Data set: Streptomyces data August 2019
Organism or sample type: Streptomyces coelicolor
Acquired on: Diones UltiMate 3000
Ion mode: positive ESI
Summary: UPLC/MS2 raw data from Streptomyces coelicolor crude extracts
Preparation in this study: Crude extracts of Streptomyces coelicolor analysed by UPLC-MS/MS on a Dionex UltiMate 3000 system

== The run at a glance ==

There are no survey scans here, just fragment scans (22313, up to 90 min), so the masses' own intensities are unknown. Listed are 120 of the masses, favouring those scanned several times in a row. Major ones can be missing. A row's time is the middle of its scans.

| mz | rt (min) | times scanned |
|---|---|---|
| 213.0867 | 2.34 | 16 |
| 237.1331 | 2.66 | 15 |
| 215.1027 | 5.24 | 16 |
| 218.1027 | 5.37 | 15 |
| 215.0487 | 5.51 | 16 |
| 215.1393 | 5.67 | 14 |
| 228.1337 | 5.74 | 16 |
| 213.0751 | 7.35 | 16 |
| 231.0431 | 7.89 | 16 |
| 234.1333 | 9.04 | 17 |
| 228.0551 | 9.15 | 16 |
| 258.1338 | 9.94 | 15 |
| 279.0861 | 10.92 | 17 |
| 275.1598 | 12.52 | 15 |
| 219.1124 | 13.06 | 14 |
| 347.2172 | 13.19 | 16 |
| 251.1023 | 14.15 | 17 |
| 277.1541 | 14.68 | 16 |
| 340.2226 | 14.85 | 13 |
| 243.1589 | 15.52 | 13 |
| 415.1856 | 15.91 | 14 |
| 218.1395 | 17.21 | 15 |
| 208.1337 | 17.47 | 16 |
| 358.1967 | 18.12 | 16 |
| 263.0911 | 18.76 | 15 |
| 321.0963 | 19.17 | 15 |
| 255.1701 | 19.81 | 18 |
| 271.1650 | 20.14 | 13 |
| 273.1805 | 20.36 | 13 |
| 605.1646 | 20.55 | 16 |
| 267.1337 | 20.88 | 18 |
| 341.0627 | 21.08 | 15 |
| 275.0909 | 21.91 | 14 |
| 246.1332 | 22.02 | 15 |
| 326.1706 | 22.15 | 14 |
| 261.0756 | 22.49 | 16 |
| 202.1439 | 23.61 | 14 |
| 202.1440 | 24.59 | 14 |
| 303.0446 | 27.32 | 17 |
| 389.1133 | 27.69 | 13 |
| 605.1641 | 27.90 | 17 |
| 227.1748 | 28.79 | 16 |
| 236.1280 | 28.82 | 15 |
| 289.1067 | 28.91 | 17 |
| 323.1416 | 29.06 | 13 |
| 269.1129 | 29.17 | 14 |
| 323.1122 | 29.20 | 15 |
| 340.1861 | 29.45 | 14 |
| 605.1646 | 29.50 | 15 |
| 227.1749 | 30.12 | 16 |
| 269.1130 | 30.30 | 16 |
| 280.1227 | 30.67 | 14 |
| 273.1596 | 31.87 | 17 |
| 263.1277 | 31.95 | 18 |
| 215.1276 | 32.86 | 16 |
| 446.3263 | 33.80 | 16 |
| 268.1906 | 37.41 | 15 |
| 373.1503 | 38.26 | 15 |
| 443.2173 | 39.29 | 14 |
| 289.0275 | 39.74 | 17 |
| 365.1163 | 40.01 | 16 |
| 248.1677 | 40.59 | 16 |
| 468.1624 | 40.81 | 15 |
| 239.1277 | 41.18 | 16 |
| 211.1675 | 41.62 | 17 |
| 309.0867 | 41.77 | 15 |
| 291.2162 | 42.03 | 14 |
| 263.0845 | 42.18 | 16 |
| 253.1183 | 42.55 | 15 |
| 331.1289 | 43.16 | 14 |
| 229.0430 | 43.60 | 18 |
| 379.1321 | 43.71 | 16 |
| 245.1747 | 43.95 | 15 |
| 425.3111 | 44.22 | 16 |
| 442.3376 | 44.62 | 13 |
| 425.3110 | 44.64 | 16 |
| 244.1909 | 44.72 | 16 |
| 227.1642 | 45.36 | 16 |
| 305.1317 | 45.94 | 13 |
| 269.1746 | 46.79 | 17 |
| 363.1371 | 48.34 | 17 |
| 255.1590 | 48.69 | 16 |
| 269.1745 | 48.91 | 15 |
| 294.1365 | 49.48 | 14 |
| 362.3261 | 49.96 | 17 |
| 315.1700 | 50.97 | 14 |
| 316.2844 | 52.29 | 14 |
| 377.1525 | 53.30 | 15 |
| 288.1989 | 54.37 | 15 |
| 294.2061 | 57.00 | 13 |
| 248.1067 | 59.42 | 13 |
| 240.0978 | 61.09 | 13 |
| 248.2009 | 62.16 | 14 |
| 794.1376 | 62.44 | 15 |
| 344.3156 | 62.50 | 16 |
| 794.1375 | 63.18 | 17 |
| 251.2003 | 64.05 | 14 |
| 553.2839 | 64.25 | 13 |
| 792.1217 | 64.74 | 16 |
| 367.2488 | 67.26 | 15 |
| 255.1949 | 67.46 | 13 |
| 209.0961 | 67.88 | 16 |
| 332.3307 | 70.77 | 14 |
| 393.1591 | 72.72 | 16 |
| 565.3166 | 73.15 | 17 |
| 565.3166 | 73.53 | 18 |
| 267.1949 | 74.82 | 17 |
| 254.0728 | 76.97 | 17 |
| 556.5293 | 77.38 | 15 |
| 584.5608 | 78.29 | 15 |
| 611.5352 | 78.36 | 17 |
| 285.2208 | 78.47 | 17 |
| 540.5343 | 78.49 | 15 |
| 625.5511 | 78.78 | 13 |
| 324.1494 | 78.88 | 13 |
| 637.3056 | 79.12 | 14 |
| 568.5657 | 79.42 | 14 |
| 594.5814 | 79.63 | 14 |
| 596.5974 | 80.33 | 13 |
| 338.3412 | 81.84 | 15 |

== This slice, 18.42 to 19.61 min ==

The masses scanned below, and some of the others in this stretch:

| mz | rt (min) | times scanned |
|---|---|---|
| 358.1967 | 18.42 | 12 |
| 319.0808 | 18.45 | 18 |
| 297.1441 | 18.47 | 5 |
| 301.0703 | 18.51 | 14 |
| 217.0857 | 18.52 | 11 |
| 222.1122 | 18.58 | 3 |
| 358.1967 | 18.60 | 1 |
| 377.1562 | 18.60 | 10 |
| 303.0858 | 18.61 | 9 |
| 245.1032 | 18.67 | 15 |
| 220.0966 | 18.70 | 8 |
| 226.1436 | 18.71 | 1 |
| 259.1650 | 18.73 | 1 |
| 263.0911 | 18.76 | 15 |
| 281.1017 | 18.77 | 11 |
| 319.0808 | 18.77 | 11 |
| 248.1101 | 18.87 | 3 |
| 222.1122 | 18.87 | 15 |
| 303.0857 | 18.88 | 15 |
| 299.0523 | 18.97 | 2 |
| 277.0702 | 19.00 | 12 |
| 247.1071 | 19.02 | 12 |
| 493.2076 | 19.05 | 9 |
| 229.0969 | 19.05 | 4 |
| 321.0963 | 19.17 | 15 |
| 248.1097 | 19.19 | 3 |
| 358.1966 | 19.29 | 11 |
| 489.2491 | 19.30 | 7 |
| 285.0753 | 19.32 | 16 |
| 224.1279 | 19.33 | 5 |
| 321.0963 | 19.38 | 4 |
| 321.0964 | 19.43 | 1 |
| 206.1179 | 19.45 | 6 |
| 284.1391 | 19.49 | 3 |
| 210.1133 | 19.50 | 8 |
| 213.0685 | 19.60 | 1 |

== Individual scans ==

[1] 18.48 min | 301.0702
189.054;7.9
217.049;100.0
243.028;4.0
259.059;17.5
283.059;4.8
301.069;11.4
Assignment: The ion is C16H13O6+.
Assigned peaks: 301.069 precursor | 283.059 C16H11O5+ (loss of H2O) | 259.059 C14H11O5+ (loss of C2H2O) | 217.049 C12H9O4+ (loss of C4H4O2) | 189.054 C11H9O3+ (loss of C5H4O3)

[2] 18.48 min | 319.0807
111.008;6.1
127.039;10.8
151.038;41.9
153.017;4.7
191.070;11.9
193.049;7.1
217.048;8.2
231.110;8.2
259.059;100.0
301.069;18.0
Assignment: Level 2: Octoketide 4b | C16H14O7 | [M+H]+ | Cc1cc(O)cc2c1C(=O)CC(O)(Cc1cc(=O)cc(O)o1)O2. Class: Organoheterocyclic compounds > Benzopyrans.
Assigned peaks: 301.069 C16H13O6+ (loss of H2O) | 259.059 C14H11O5+ (loss of C2H4O2) | 217.048 C12H9O4+ (loss of C4H6O3) | 193.049 C10H9O4+ (piece *C1(O)CC(=O)c2c(C)cc(O)cc2O1) | 191.070 C11H11O3+ (loss of C5H4O4) | 153.017 C7H5O4+ (loss of C9H10O3) | 151.038 C8H7O3+ (loss of C8H8O4) | 127.039 C6H7O3+ (piece *Cc1cc(=O)cc(O)o1) | 111.008 C5H3O3+ (piece *c1cc(=O)cc(O)o1)

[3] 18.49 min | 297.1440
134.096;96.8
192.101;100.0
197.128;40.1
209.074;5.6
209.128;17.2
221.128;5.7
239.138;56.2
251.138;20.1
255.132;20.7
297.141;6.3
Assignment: Ion C14H21N2O5+, likely [M+H]+ of C14H20N2O5; structure open. Likely class: Carboxylic acids and derivatives.
Possible structures for C14H20N2O5 [M+H]+ (probability): 0.11 CC(=O)NC(CCCCn1cccc1C(=O)CO)C(=O)O (in silico) | 0.03 CC(=O)NC(CCCCn1c(C=O)ccc1CO)C(=O)O (in silico) | 0.86 none of these
Assigned peaks: 297.141 precursor | 255.132 C12H19N2O4+ (loss of C2H2O) | 251.138 C13H19N2O3+ (loss of CH2O2) | 239.138 C12H19N2O3+ (loss of C2H2O2) | 221.128 C12H17N2O2+ (loss of C2H4O3) | 209.128 C11H17N2O2+ (loss of C3H4O3) | 197.128 C10H17N2O2+ (loss of C4H4O3) | 192.101 C11H14NO2+ (loss of C3H7NO3) | 134.096 C9H12N+ (loss of C5H9NO5)

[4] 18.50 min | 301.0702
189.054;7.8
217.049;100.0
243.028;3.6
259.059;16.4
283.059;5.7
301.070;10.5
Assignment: The ion is C16H13O6+.
Assigned peaks: 301.070 precursor | 283.059 C16H11O5+ (loss of H2O) | 259.059 C14H11O5+ (loss of C2H2O) | 217.049 C12H9O4+ (loss of C4H4O2) | 189.054 C11H9O3+ (loss of C5H4O3)

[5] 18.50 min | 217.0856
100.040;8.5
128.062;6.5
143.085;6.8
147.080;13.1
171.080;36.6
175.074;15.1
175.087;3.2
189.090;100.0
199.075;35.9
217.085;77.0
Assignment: The ion is C13H13O3+.
Assigned peaks: 217.085 precursor | 199.075 C13H11O2+ (loss of H2O) | 189.090 C12H13O2+ (loss of CO) | 175.074 C11H11O2+ (loss of C2H2O) | 171.080 C12H11O+ (loss of CH2O2) | 147.080 C10H11O+ (loss of C3H2O2) | 143.085 C11H11+ (loss of C2H2O3)

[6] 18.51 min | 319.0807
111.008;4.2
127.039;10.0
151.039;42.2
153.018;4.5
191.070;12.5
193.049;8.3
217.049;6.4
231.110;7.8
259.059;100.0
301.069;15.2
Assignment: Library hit: Octoketide 4b; C16H14O7; [M+H]+; Cc1cc(O)cc2c1C(=O)CC(O)(Cc1cc(=O)cc(O)o1)O2. (Organoheterocyclic compounds / Benzopyrans).
Assigned peaks: 301.069 C16H13O6+ (loss of H2O) | 259.059 C14H11O5+ (loss of C2H4O2) | 217.049 C12H9O4+ (loss of C4H6O3) | 193.049 C10H9O4+ (piece *C1(O)CC(=O)c2c(C)cc(O)cc2O1) | 191.070 C11H11O3+ (loss of C5H4O4) | 153.018 C7H5O4+ (loss of C9H10O3) | 151.039 C8H7O3+ (loss of C8H8O4) | 127.039 C6H7O3+ (piece *Cc1cc(=O)cc(O)o1) | 111.008 C5H3O3+ (piece *c1cc(=O)cc(O)o1)

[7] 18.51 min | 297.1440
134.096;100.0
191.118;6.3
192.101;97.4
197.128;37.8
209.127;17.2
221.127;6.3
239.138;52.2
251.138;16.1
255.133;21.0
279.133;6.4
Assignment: Ion C14H21N2O5+, likely [M+H]+ of C14H20N2O5; structure open. Likely class: Carboxylic acids and derivatives.
Possible structures for C14H20N2O5 [M+H]+ (probability): 0.11 CC(=O)NC(CCCCn1cccc1C(=O)CO)C(=O)O (in silico) | 0.03 CC(=O)NC(CCCCn1c(C=O)ccc1CO)C(=O)O (in silico) | 0.86 none of these
Assigned peaks: 279.133 C14H19N2O4+ (loss of H2O) | 255.133 C12H19N2O4+ (loss of C2H2O) | 251.138 C13H19N2O3+ (loss of CH2O2) | 239.138 C12H19N2O3+ (loss of C2H2O2) | 221.127 C12H17N2O2+ (loss of C2H4O3) | 209.127 C11H17N2O2+ (loss of C3H4O3) | 197.128 C10H17N2O2+ (loss of C4H4O3) | 192.101 C11H14NO2+ (loss of C3H7NO3) | 191.118 C11H15N2O+ (loss of C3H6O4) | 134.096 C9H12N+ (loss of C5H9NO5)

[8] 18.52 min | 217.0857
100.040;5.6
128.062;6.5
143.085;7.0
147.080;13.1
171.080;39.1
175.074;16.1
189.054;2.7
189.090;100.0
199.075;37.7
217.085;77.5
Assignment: The ion is C13H13O3+.
Assigned peaks: 217.085 precursor | 199.075 C13H11O2+ (loss of H2O) | 189.090 C12H13O2+ (loss of CO) | 175.074 C11H11O2+ (loss of C2H2O) | 171.080 C12H11O+ (loss of CH2O2) | 147.080 C10H11O+ (loss of C3H2O2) | 143.085 C11H11+ (loss of C2H2O3)

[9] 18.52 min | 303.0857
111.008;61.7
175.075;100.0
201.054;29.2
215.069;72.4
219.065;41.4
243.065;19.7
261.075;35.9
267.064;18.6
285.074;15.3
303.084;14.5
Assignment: Ion C16H15O6+, likely [M+H]+ of C16H14O6; structure open.
Possible structures for C16H14O6 [M+H]+ (probability): 0.26 CC1(O)CC(=O)c2c(Cc3cc(O)cc(=O)o3)cccc2O1 | 0.11 Mutactin, Cc1cc(O)c2c(c1-c1cc(=O)cc(O)o1)CC(O)CC2=O | 0.11 CC1(O)CC(=O)c2c(O)cccc2C1c1cc(O)cc(=O)o1 | 0.52 none of these
Assigned peaks: 303.084 precursor | 285.074 C16H13O5+ (loss of H2O) | 267.064 C16H11O4+ (loss of 2 H2O) | 261.075 C14H13O5+ (loss of C2H2O) | 243.065 C14H11O4+ (loss of C2H4O2) | 219.065 C12H11O4+ (loss of C4H4O2) | 215.069 C13H11O3+ (loss of C3H4O3) | 201.054 C12H9O3+ (loss of C4H6O3) | 175.075 C11H11O2+ (loss of C5H4O4) | 111.008 C5H3O3+ (loss of C11H12O3)

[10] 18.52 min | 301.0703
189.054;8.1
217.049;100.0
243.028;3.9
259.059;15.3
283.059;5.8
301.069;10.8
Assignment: The ion is C16H13O6+.
Assigned peaks: 301.069 precursor | 283.059 C16H11O5+ (loss of H2O) | 259.059 C14H11O5+ (loss of C2H2O) | 217.049 C12H9O4+ (loss of C4H4O2) | 189.054 C11H9O3+ (loss of C5H4O3)

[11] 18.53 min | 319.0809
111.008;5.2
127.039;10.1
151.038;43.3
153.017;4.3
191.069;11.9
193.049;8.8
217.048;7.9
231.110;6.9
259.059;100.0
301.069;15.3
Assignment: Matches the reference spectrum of Octoketide 4b. Formula C16H14O7, ion [M+H]+, structure Cc1cc(O)cc2c1C(=O)CC(O)(Cc1cc(=O)cc(O)o1)O2. (Organoheterocyclic compounds > Benzopyrans).
Assigned peaks: 301.069 C16H13O6+ (loss of H2O) | 259.059 C14H11O5+ (loss of C2H4O2) | 217.048 C12H9O4+ (loss of C4H6O3) | 193.049 C10H9O4+ (piece *C1(O)CC(=O)c2c(C)cc(O)cc2O1) | 191.069 C11H11O3+ (loss of C5H4O4) | 153.017 C7H5O4+ (loss of C9H10O3) | 151.038 C8H7O3+ (loss of C8H8O4) | 127.039 C6H7O3+ (piece *Cc1cc(=O)cc(O)o1) | 111.008 C5H3O3+ (piece *c1cc(=O)cc(O)o1)

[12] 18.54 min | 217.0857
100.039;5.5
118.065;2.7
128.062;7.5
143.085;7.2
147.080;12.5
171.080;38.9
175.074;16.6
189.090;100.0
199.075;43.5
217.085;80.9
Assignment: The ion is C13H13O3+.
Assigned peaks: 217.085 precursor | 199.075 C13H11O2+ (loss of H2O) | 189.090 C12H13O2+ (loss of CO) | 175.074 C11H11O2+ (loss of C2H2O) | 171.080 C12H11O+ (loss of CH2O2) | 147.080 C10H11O+ (loss of C3H2O2) | 143.085 C11H11+ (loss of C2H2O3)

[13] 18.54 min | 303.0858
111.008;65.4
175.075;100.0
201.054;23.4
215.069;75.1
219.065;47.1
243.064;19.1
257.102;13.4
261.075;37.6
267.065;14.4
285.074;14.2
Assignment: Ion C16H15O6+, likely [M+H]+ of C16H14O6; structure open.
Possible structures for C16H14O6 [M+H]+ (probability): 0.26 CC1(O)CC(=O)c2c(Cc3cc(O)cc(=O)o3)cccc2O1 | 0.11 Mutactin, Cc1cc(O)c2c(c1-c1cc(=O)cc(O)o1)CC(O)CC2=O | 0.11 CC1(O)CC(=O)c2c(O)cccc2C1c1cc(O)cc(=O)o1 | 0.52 none of these
Assigned peaks: 285.074 C16H13O5+ (loss of H2O) | 267.065 C16H11O4+ (loss of 2 H2O) | 261.075 C14H13O5+ (loss of C2H2O) | 243.064 C14H11O4+ (loss of C2H4O2) | 219.065 C12H11O4+ (loss of C4H4O2) | 215.069 C13H11O3+ (loss of C3H4O3) | 201.054 C12H9O3+ (loss of C4H6O3) | 175.075 C11H11O2+ (loss of C5H4O4) | 111.008 C5H3O3+ (loss of C11H12O3)

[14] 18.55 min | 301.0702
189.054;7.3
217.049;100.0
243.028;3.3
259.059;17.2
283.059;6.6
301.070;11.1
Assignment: The ion is C16H13O6+.
Assigned peaks: 301.070 precursor | 283.059 C16H11O5+ (loss of H2O) | 259.059 C14H11O5+ (loss of C2H2O) | 217.049 C12H9O4+ (loss of C4H4O2) | 189.054 C11H9O3+ (loss of C5H4O3)

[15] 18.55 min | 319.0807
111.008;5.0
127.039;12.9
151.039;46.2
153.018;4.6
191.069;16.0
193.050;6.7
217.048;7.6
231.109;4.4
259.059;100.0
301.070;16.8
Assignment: Octoketide 4b, C16H14O7, [M+H]+, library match (level 2). SMILES Cc1cc(O)cc2c1C(=O)CC(O)(Cc1cc(=O)cc(O)o1)O2. (Benzopyrans).
Assigned peaks: 301.070 C16H13O6+ (loss of H2O) | 259.059 C14H11O5+ (loss of C2H4O2) | 217.048 C12H9O4+ (loss of C4H6O3) | 193.050 C10H9O4+ (piece *C1(O)CC(=O)c2c(C)cc(O)cc2O1) | 191.069 C11H11O3+ (loss of C5H4O4) | 153.018 C7H5O4+ (loss of C9H10O3) | 151.039 C8H7O3+ (loss of C8H8O4) | 127.039 C6H7O3+ (piece *Cc1cc(=O)cc(O)o1) | 111.008 C5H3O3+ (piece *c1cc(=O)cc(O)o1)

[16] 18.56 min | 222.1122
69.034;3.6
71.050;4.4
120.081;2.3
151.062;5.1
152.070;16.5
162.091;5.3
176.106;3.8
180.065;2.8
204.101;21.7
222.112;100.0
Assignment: Ion C12H16NO3+, likely [M+H]+ of C12H15NO3; structure open.
Possible structures for C12H15NO3 [M+H]+ (probability): 0.05 8-butanoyl-1,2,5,6-tetrahydroindolizine-3,7-dione, CCCC(=O)C1=C2CCC(=O)N2CCC1=O | 0.05 1-(6-amino-2,3-dihydro-1,4-benzodioxin-7-yl)butan-1-one, CCCC(=O)c1cc2c(cc1N)OCCO2 | 0.90 none of these
Assigned peaks: 222.112 precursor | 204.101 C12H14NO2+ (loss of H2O) | 180.065 C9H10NO3+ (loss of C3H6) | 176.106 C11H14NO+ (loss of CH2O2) | 162.091 C10H12NO+ (loss of C2H4O2) | 152.070 C8H10NO2+ (loss of C4H6O) | 151.062 C8H9NO2+• | 120.081 C8H10N+ (loss of C4H6O3) | 71.050 C4H7O+ (loss of C8H9NO2) | 69.034 C4H5O+ (loss of C8H11NO2)

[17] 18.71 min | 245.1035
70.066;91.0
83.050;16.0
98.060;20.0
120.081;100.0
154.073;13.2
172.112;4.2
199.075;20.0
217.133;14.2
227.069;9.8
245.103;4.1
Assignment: C12H13N4O2+ fits the precursor's mass; [M+H]+ of C12H12N4O2. Structure not assigned.
Assigned peaks: 245.103 precursor | 199.075 C11H9N3O+• | 154.073 C7H10N2O2+• | 120.081 C8H10N+ (loss of C4H3N3O2) | 98.060 C5H8NO+ (loss of C7H5N3O) | 83.050 C5H7O+ (loss of C7H6N4O) | 70.066 C4H8N+ (loss of C8H5N3O2)

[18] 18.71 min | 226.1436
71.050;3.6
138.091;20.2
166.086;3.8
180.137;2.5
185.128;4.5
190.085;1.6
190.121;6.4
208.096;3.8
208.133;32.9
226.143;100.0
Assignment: Ion C12H20NO3+, likely [M+H]+ of C12H19NO3; structure open.
Assigned peaks: 226.143 precursor | 208.133 C12H18NO2+ (loss of H2O) | 190.121 C12H16NO+ (loss of 2 H2O) | 180.137 C11H18NO+ (loss of CH2O2) | 166.086 C9H12NO2+ (loss of C3H8O) | 138.091 C8H12NO+ (loss of C4H8O2) | 71.050 C4H7O+ (loss of C8H13NO2)

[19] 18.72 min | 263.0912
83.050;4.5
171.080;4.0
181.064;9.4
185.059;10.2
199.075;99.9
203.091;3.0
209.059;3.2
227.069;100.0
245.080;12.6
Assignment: The ion is C14H15O5+.
Assigned peaks: 245.080 C14H13O4+ (loss of H2O) | 227.069 C14H11O3+ (loss of 2 H2O) | 199.075 C13H11O2+ (loss of CH2O2 + H2O) | 185.059 C12H9O2+ (loss of C2H6O3) | 181.064 C13H9O+ | 83.050 C5H7O+ (loss of C9H8O4)

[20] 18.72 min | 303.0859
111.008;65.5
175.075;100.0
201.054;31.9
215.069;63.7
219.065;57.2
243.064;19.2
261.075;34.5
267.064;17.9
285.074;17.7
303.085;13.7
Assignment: Ion C16H15O6+, likely [M+H]+ of C16H14O6; structure open.
Possible structures for C16H14O6 [M+H]+ (probability): 0.26 CC1(O)CC(=O)c2c(Cc3cc(O)cc(=O)o3)cccc2O1 | 0.11 Mutactin, Cc1cc(O)c2c(c1-c1cc(=O)cc(O)o1)CC(O)CC2=O | 0.11 CC1(O)CC(=O)c2c(O)cccc2C1c1cc(O)cc(=O)o1 | 0.52 none of these
Assigned peaks: 303.085 precursor | 285.074 C16H13O5+ (loss of H2O) | 267.064 C16H11O4+ (loss of 2 H2O) | 261.075 C14H13O5+ (loss of C2H2O) | 243.064 C14H11O4+ (loss of C2H4O2) | 219.065 C12H11O4+ (loss of C4H4O2) | 215.069 C13H11O3+ (loss of C3H4O3) | 201.054 C12H9O3+ (loss of C4H6O3) | 175.075 C11H11O2+ (loss of C5H4O4) | 111.008 C5H3O3+ (loss of C11H12O3)

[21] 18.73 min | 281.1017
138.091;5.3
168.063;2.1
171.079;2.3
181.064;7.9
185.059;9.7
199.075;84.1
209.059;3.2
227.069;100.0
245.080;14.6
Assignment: Ion C14H17O6+, likely [M+H]+ of C14H16O6; structure open.
Possible structures for C14H16O6 [M+H]+ (probability): 0.30 Juglomycin I, O=C(O)CC(O)CC1CC(=O)c2c(O)cccc2C1O | 0.70 none of these
Assigned peaks: 245.080 C14H13O4+ (loss of 2 H2O) | 227.069 C14H11O3+ (loss of 3 H2O) | 199.075 C13H11O2+ | 185.059 C12H9O2+ | 181.064 C13H9O+

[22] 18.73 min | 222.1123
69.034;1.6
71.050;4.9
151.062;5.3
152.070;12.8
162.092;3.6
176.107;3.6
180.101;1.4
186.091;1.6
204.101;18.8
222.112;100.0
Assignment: Ion C12H16NO3+, likely [M+H]+ of C12H15NO3; structure open.
Possible structures for C12H15NO3 [M+H]+ (probability): 0.05 8-butanoyl-1,2,5,6-tetrahydroindolizine-3,7-dione, CCCC(=O)C1=C2CCC(=O)N2CCC1=O | 0.05 1-(6-amino-2,3-dihydro-1,4-benzodioxin-7-yl)butan-1-one, CCCC(=O)c1cc2c(cc1N)OCCO2 | 0.90 none of these
Assigned peaks: 222.112 precursor | 204.101 C12H14NO2+ (loss of H2O) | 186.091 C12H12NO+ (loss of 2 H2O) | 180.101 C10H14NO2+ (loss of C2H2O) | 176.107 C11H14NO+ (loss of CH2O2) | 162.092 C10H12NO+ (loss of C2H4O2) | 152.070 C8H10NO2+ (loss of C4H6O) | 151.062 C8H9NO2+• | 71.050 C4H7O+ (loss of C8H9NO2) | 69.034 C4H5O+ (loss of C8H11NO2)

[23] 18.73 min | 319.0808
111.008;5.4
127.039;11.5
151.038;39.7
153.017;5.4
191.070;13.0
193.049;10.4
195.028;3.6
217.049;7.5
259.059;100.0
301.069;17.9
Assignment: Putatively Octoketide 4b (C16H14O7, [M+H]+): Cc1cc(O)cc2c1C(=O)CC(O)(Cc1cc(=O)cc(O)o1)O2. Compound class: Organoheterocyclic compounds > Benzopyrans.
Assigned peaks: 301.069 C16H13O6+ (loss of H2O) | 259.059 C14H11O5+ (loss of C2H4O2) | 217.049 C12H9O4+ (loss of C4H6O3) | 195.028 C9H7O5+ (loss of C7H8O2) | 193.049 C10H9O4+ (piece *C1(O)CC(=O)c2c(C)cc(O)cc2O1) | 191.070 C11H11O3+ (loss of C5H4O4) | 153.017 C7H5O4+ (loss of C9H10O3) | 151.038 C8H7O3+ (loss of C8H8O4) | 127.039 C6H7O3+ (piece *Cc1cc(=O)cc(O)o1) | 111.008 C5H3O3+ (piece *c1cc(=O)cc(O)o1)

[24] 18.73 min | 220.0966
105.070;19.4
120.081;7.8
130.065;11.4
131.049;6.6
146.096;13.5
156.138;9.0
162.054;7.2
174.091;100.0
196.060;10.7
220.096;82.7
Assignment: The ion is C12H14NO3+.
Assigned peaks: 220.096 precursor | 174.091 C11H12NO+ (loss of CH2O2) | 162.054 C9H8NO2+ (loss of C3H6O) | 146.096 C10H12N+ (loss of C2H2O3) | 131.049 C9H7O+ (loss of C3H7NO2) | 130.065 C9H8N+ (loss of C3H6O3) | 120.081 C8H10N+ (loss of C4H4O3) | 105.070 C8H9+ (loss of C4H5NO3)

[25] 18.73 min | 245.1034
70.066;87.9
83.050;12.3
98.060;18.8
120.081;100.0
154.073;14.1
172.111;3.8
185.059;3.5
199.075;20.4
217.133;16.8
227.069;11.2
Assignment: Formula only (level 4): C12H12N4O2, [M+H]+.
Assigned peaks: 227.069 C12H9N3O2+• | 199.075 C11H9N3O+• | 154.073 C7H10N2O2+• | 120.081 C8H10N+ (loss of C4H3N3O2) | 98.060 C5H8NO+ (loss of C7H5N3O) | 83.050 C5H7O+ (loss of C7H6N4O) | 70.066 C4H8N+ (loss of C8H5N3O2)

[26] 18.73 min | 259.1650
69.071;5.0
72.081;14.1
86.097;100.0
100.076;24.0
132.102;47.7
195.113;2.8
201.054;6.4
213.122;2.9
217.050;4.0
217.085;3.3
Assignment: Ion C12H23N2O4+, likely [M+H]+ of C12H22N2O4; structure open. Likely class: Carboxylic acids and derivatives.
Possible structures for C12H22N2O4 [M+H]+ (probability): 0.07 CCC(C)C(NC(=O)C(NC=O)C(C)C)C(=O)O (in silico) | 0.03 CCC(C)C(NC=O)C(=O)NC(C(=O)O)C(C)C (in silico) | 0.90 none of these
Assigned peaks: 132.102 C6H14NO2+ (loss of C6H9NO2) | 100.076 C5H10NO+ (loss of C7H13NO3) | 86.097 C5H12N+ (loss of C7H11NO4) | 72.081 C4H10N+ (loss of C8H13NO4) | 69.071 C5H9+ (loss of C7H14N2O4)

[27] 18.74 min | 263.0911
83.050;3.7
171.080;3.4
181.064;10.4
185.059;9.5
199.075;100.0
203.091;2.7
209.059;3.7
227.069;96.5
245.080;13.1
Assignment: The ion is C14H15O5+.
Assigned peaks: 245.080 C14H13O4+ (loss of H2O) | 227.069 C14H11O3+ (loss of 2 H2O) | 199.075 C13H11O2+ (loss of CH2O2 + H2O) | 185.059 C12H9O2+ (loss of C2H6O3) | 181.064 C13H9O+

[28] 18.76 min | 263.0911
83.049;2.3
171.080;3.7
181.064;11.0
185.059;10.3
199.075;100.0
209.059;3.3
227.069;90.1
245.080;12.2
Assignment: The ion is C14H15O5+.
Assigned peaks: 245.080 C14H13O4+ (loss of H2O) | 227.069 C14H11O3+ (loss of 2 H2O) | 199.075 C13H11O2+ (loss of CH2O2 + H2O) | 185.059 C12H9O2+ (loss of C2H6O3) | 181.064 C13H9O+

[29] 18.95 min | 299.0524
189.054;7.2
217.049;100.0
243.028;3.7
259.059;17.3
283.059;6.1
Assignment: Ion C14H12NaO6+, likely [M+Na]+ of C14H12O6; structure open.
Assigned peaks: 259.059 C14H11O5+ (loss of HNaO) | 217.049 C12H9O4+ (loss of C2H3NaO2) | 189.054 C11H9O3+ (loss of C3H3NaO3)

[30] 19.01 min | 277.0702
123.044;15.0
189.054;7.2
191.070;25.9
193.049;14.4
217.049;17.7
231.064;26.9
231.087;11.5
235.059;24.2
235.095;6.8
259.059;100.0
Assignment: Appears at about the same time as scan 29, and the two masses fit one molecule, C14H12O6, as [M+Na]+ there and [M+H]+ here. The ion is then C14H13O6+.
Possible structures for C14H12O6 [M+H]+ (probability): 0.24 CC(=O)c1c(O)cc(O)cc1Cc1cc(O)cc(=O)o1 | 0.76 none of these
Assigned peaks: 259.059 C14H11O5+ (loss of H2O) | 235.059 C12H11O5+ (loss of C2H2O) | 231.064 C13H11O4+ (loss of CH2O2) | 217.049 C12H9O4+ (loss of C2H4O2) | 193.049 C10H9O4+ (loss of C4H4O2) | 191.070 C11H11O3+ (loss of C3H2O3) | 189.054 C11H9O3+ (loss of C3H4O3) | 123.044 C7H7O2+ (loss of C7H6O4)

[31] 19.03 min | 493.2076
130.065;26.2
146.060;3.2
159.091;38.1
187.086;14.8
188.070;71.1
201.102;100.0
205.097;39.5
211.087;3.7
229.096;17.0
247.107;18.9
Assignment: The ion is C26H29N4O6+. Likely class: Carboxylic acids and derivatives.
Assigned peaks: 247.107 C13H15N2O3+ | 229.096 C13H13N2O2+ | 205.097 C11H13N2O2+ | 201.102 C12H13N2O+ | 188.070 C11H10NO2+ | 187.086 C11H11N2O+ | 159.091 C10H11N2+ | 130.065 C9H8N+

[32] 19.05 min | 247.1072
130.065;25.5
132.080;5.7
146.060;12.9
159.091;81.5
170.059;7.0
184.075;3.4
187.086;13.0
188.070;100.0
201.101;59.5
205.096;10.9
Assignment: [M+H]+ of N-Acetyltryptophan (C13H14N2O3); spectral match. CC(=O)NC(Cc1c[nH]c2ccccc12)C(=O)O. Belongs to Carboxylic acids and derivatives.
Assigned peaks: 205.096 C11H13N2O2+ (loss of C2H2O) | 201.101 C12H13N2O+ (loss of CH2O2) | 188.070 C11H10NO2+ (piece *C(Cc1c[nH]c2ccccc12)C(=O)O) | 187.086 C11H11N2O+ (loss of C2H4O2) | 184.075 C12H10NO+ (loss of CH5NO2) | 170.059 C11H8NO+ (loss of C2H7NO2) | 159.091 C10H11N2+ tryptophan immonium | 146.060 C9H8NO+ (loss of C4H7NO2) | 132.080 C9H10N+ (piece *Cc1c[nH]c2ccccc12) | 130.065 C9H8N+ indolylmethyl (quinolinium)

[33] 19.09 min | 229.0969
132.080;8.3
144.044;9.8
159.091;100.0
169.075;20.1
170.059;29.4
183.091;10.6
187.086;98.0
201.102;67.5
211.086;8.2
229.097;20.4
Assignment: Elutes with scan 32, and the two masses fit one molecule, C13H14N2O3, as [M+H]+ there and [M+H-H2O]+ here. That would make the ion C13H13N2O2+.
Assigned peaks: 229.097 precursor | 211.086 C13H11N2O+ (loss of H2O) | 201.102 C12H13N2O+ (loss of CO) | 187.086 C11H11N2O+ (loss of C2H2O) | 183.091 C12H11N2+ (loss of CH2O2) | 170.059 C11H8NO+ (loss of C2H5NO) | 169.075 C11H9N2+ (loss of C2H4O2) | 159.091 C10H11N2+ (loss of C3H2O2) | 144.044 C9H6NO+ (loss of C4H7NO) | 132.080 C9H10N+ (loss of C4H3NO2)

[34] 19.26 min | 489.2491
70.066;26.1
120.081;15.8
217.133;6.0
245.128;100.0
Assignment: The ion is C28H33N4O4+. Likely class: Carboxylic acids and derivatives.
Assigned peaks: 245.128 C14H17N2O2+ | 217.133 C13H17N2O+ | 120.081 C8H10N+ | 70.066 C4H8N+

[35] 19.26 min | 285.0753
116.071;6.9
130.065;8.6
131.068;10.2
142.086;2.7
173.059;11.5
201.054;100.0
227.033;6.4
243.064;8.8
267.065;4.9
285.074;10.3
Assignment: Ion C16H13O5+, likely [M+H]+ of C16H12O5; structure open.
Possible structures for C16H12O5 [M+H]+ (probability): 0.36 5-[(4-hydroxy-6-oxopyran-2-yl)methyl]-2-methylchromen-4-one, Cc1cc(=O)c2c(Cc3cc(O)cc(=O)o3)cccc2o1 | 0.12 Dehydromutactin, Cc1cc(O)c2c(O)cccc2c1-c1cc(O)cc(=O)o1 | 0.52 none of these
Assigned peaks: 285.074 precursor | 267.065 C16H11O4+ (loss of H2O) | 243.064 C14H11O4+ (loss of C2H2O) | 227.033 C13H7O4+ (loss of C3H6O) | 201.054 C12H9O3+ (loss of C4H4O2) | 173.059 C11H9O2+ (loss of C5H4O3)

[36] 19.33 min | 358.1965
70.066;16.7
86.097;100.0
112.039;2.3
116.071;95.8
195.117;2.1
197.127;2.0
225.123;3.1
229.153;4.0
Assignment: Ion C16H28N3O6+, likely [M+H]+ of C16H27N3O6; structure open. Likely class: Carboxylic acids and derivatives.
Possible structures for C16H27N3O6 [M+H]+ (probability): 0.12 CCC(C)C(NC(=O)C(CO)NC(C)=O)C(=O)N1CCCC1C(=O)O (in silico) | 0.88 none of these
Assigned peaks: 229.153 C11H21N2O3+ (loss of C5H7NO3) | 116.071 C5H10NO2+ | 86.097 C5H12N+ | 70.066 C4H8N+

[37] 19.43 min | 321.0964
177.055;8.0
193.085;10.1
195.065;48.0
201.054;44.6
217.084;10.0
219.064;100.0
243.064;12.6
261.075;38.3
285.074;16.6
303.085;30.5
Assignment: Ion C16H17O7+, likely [M+H]+ of C16H16O7; structure open.
Possible structures for C16H16O7 [M+H]+ (probability): 0.31 CC1(O)CC(=O)C2=C(CC(O)C=C2Cc2cc(O)cc(=O)o2)O1 | 0.06 CC(=O)c1c(O)cc(O)cc1CC(O)Cc1cc(O)cc(=O)o1 (in silico) | 0.63 none of these
Assigned peaks: 303.085 C16H15O6+ (loss of H2O) | 285.074 C16H13O5+ (loss of 2 H2O) | 261.075 C14H13O5+ (loss of C2H4O2) | 243.064 C14H11O4+ (loss of C2H6O3) | 219.064 C12H11O4+ (loss of C4H6O3) | 217.084 C13H13O3+ (loss of C3H4O4) | 201.054 C12H9O3+ (loss of C4H8O4) | 195.065 C10H11O4+ (loss of C6H6O3) | 193.085 C11H13O3+ (loss of C5H4O4) | 177.055 C10H9O3+ (loss of C6H8O4)

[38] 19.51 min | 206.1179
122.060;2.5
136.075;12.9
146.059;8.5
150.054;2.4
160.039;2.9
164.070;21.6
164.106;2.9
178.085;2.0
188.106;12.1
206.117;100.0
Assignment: The ion is C12H16NO2+.
Assigned peaks: 206.117 precursor | 188.106 C12H14NO+ (loss of H2O) | 178.085 C10H12NO2+ (loss of C2H4) | 164.106 C10H14NO+ (loss of C2H2O) | 164.070 C9H10NO2+ (loss of C3H6) | 150.054 C8H8NO2+ (loss of C4H8) | 146.059 C9H8NO+ (loss of C3H8O) | 136.075 C8H10NO+ (loss of C4H6O) | 122.060 C7H8NO+ (loss of C5H8O)

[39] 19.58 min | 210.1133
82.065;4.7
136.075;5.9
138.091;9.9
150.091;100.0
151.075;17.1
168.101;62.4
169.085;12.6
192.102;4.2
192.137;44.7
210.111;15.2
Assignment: Ion C11H16NO3+, likely [M+H]+ of C11H15NO3; structure open.
Assigned peaks: 210.111 precursor | 192.102 C11H14NO2+ (loss of H2O) | 169.085 C9H13O3+ (loss of C2H3N) | 168.101 C9H14NO2+ (loss of C2H2O) | 151.075 C9H11O2+ (loss of C2H5NO) | 150.091 C9H12NO+ (loss of C2H4O2) | 138.091 C8H12NO+ (loss of C3H4O2) | 136.075 C8H10NO+ (loss of C3H6O2) | 82.065 C5H8N+ (loss of C6H8O3)

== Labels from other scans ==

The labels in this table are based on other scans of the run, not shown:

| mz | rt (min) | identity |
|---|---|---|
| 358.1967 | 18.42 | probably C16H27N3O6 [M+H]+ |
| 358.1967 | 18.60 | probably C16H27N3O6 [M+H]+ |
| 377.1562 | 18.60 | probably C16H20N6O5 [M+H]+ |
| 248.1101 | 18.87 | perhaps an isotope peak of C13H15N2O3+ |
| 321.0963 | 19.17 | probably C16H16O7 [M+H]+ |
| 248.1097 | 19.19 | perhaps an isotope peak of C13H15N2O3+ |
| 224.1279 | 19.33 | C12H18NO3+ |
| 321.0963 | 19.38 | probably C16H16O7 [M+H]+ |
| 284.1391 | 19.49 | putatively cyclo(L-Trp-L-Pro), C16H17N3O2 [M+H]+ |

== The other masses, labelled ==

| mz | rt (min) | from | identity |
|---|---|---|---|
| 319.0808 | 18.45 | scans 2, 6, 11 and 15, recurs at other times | putatively Octoketide 4b, C16H14O7 [M+H]+ (perhaps background, or a peak's tail) |
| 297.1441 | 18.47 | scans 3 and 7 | probably C14H20N2O5 [M+H]+ |
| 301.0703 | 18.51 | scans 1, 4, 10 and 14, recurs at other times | C16H13O6+ (perhaps background, or a peak's tail) |
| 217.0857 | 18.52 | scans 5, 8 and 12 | C13H13O3+ |
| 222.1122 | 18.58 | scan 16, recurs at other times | probably C12H15NO3 [M+H]+ (perhaps background, or a peak's tail) |
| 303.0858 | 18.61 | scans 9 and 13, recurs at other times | probably C16H14O6 [M+H]+ (perhaps background, or a peak's tail) |
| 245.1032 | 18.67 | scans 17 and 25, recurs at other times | probably C12H12N4O2 [M+H]+ (perhaps background, or a peak's tail) |
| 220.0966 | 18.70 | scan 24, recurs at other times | C12H14NO3+ (perhaps background, or a peak's tail) |
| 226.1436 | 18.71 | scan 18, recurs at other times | probably C12H19NO3 [M+H]+ (perhaps background, or a peak's tail) |
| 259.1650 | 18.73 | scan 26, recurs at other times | probably C12H22N2O4 [M+H]+ (perhaps background, or a peak's tail) |
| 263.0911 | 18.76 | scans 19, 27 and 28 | C14H15O5+ |
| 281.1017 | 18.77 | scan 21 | probably C14H16O6 [M+H]+ |
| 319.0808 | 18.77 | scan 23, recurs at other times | putatively Octoketide 4b, C16H14O7 [M+H]+ (perhaps background, or a peak's tail) |
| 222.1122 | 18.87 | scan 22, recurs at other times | probably C12H15NO3 [M+H]+ (perhaps background, or a peak's tail) |
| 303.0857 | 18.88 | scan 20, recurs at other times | probably C16H14O6 [M+H]+ (perhaps background, or a peak's tail) |
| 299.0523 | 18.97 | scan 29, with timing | probably [M+Na]+ of the molecule that gives 277.0702 (C14H12O6) |
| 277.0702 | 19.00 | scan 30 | probably C14H12O6 [M+H]+ |
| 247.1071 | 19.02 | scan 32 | putatively N-Acetyltryptophan, C13H14N2O3 [M+H]+ |
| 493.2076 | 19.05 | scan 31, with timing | probably [2M+H]+ of the molecule that gives 247.1071 (putatively N-Acetyltryptophan) |
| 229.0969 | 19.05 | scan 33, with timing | probably [M+H-H2O]+ of the molecule that gives 247.1071 (putatively N-Acetyltryptophan) |
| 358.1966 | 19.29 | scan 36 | probably C16H27N3O6 [M+H]+ |
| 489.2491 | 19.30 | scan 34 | C28H33N4O4+ |
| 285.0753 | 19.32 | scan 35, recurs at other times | probably C16H12O5 [M+H]+ (perhaps background, or a peak's tail) |
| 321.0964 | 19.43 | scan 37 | probably C16H16O7 [M+H]+ |
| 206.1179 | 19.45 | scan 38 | C12H16NO2+ |
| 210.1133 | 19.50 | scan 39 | probably C11H15NO3 [M+H]+ |
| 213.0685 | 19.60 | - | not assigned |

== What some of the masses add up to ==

- At 19.00 min, 2 masses probably come from one molecule, C14H12O6: 277.0702 [M+H]+ and 299.0523 [M+Na]+.
- At 19.02 min, 3 masses probably come from one molecule, putatively N-Acetyltryptophan (C13H14N2O3): 247.1071 [M+H]+, 229.0969 [M+H-H2O]+ and 493.2076 [2M+H]+.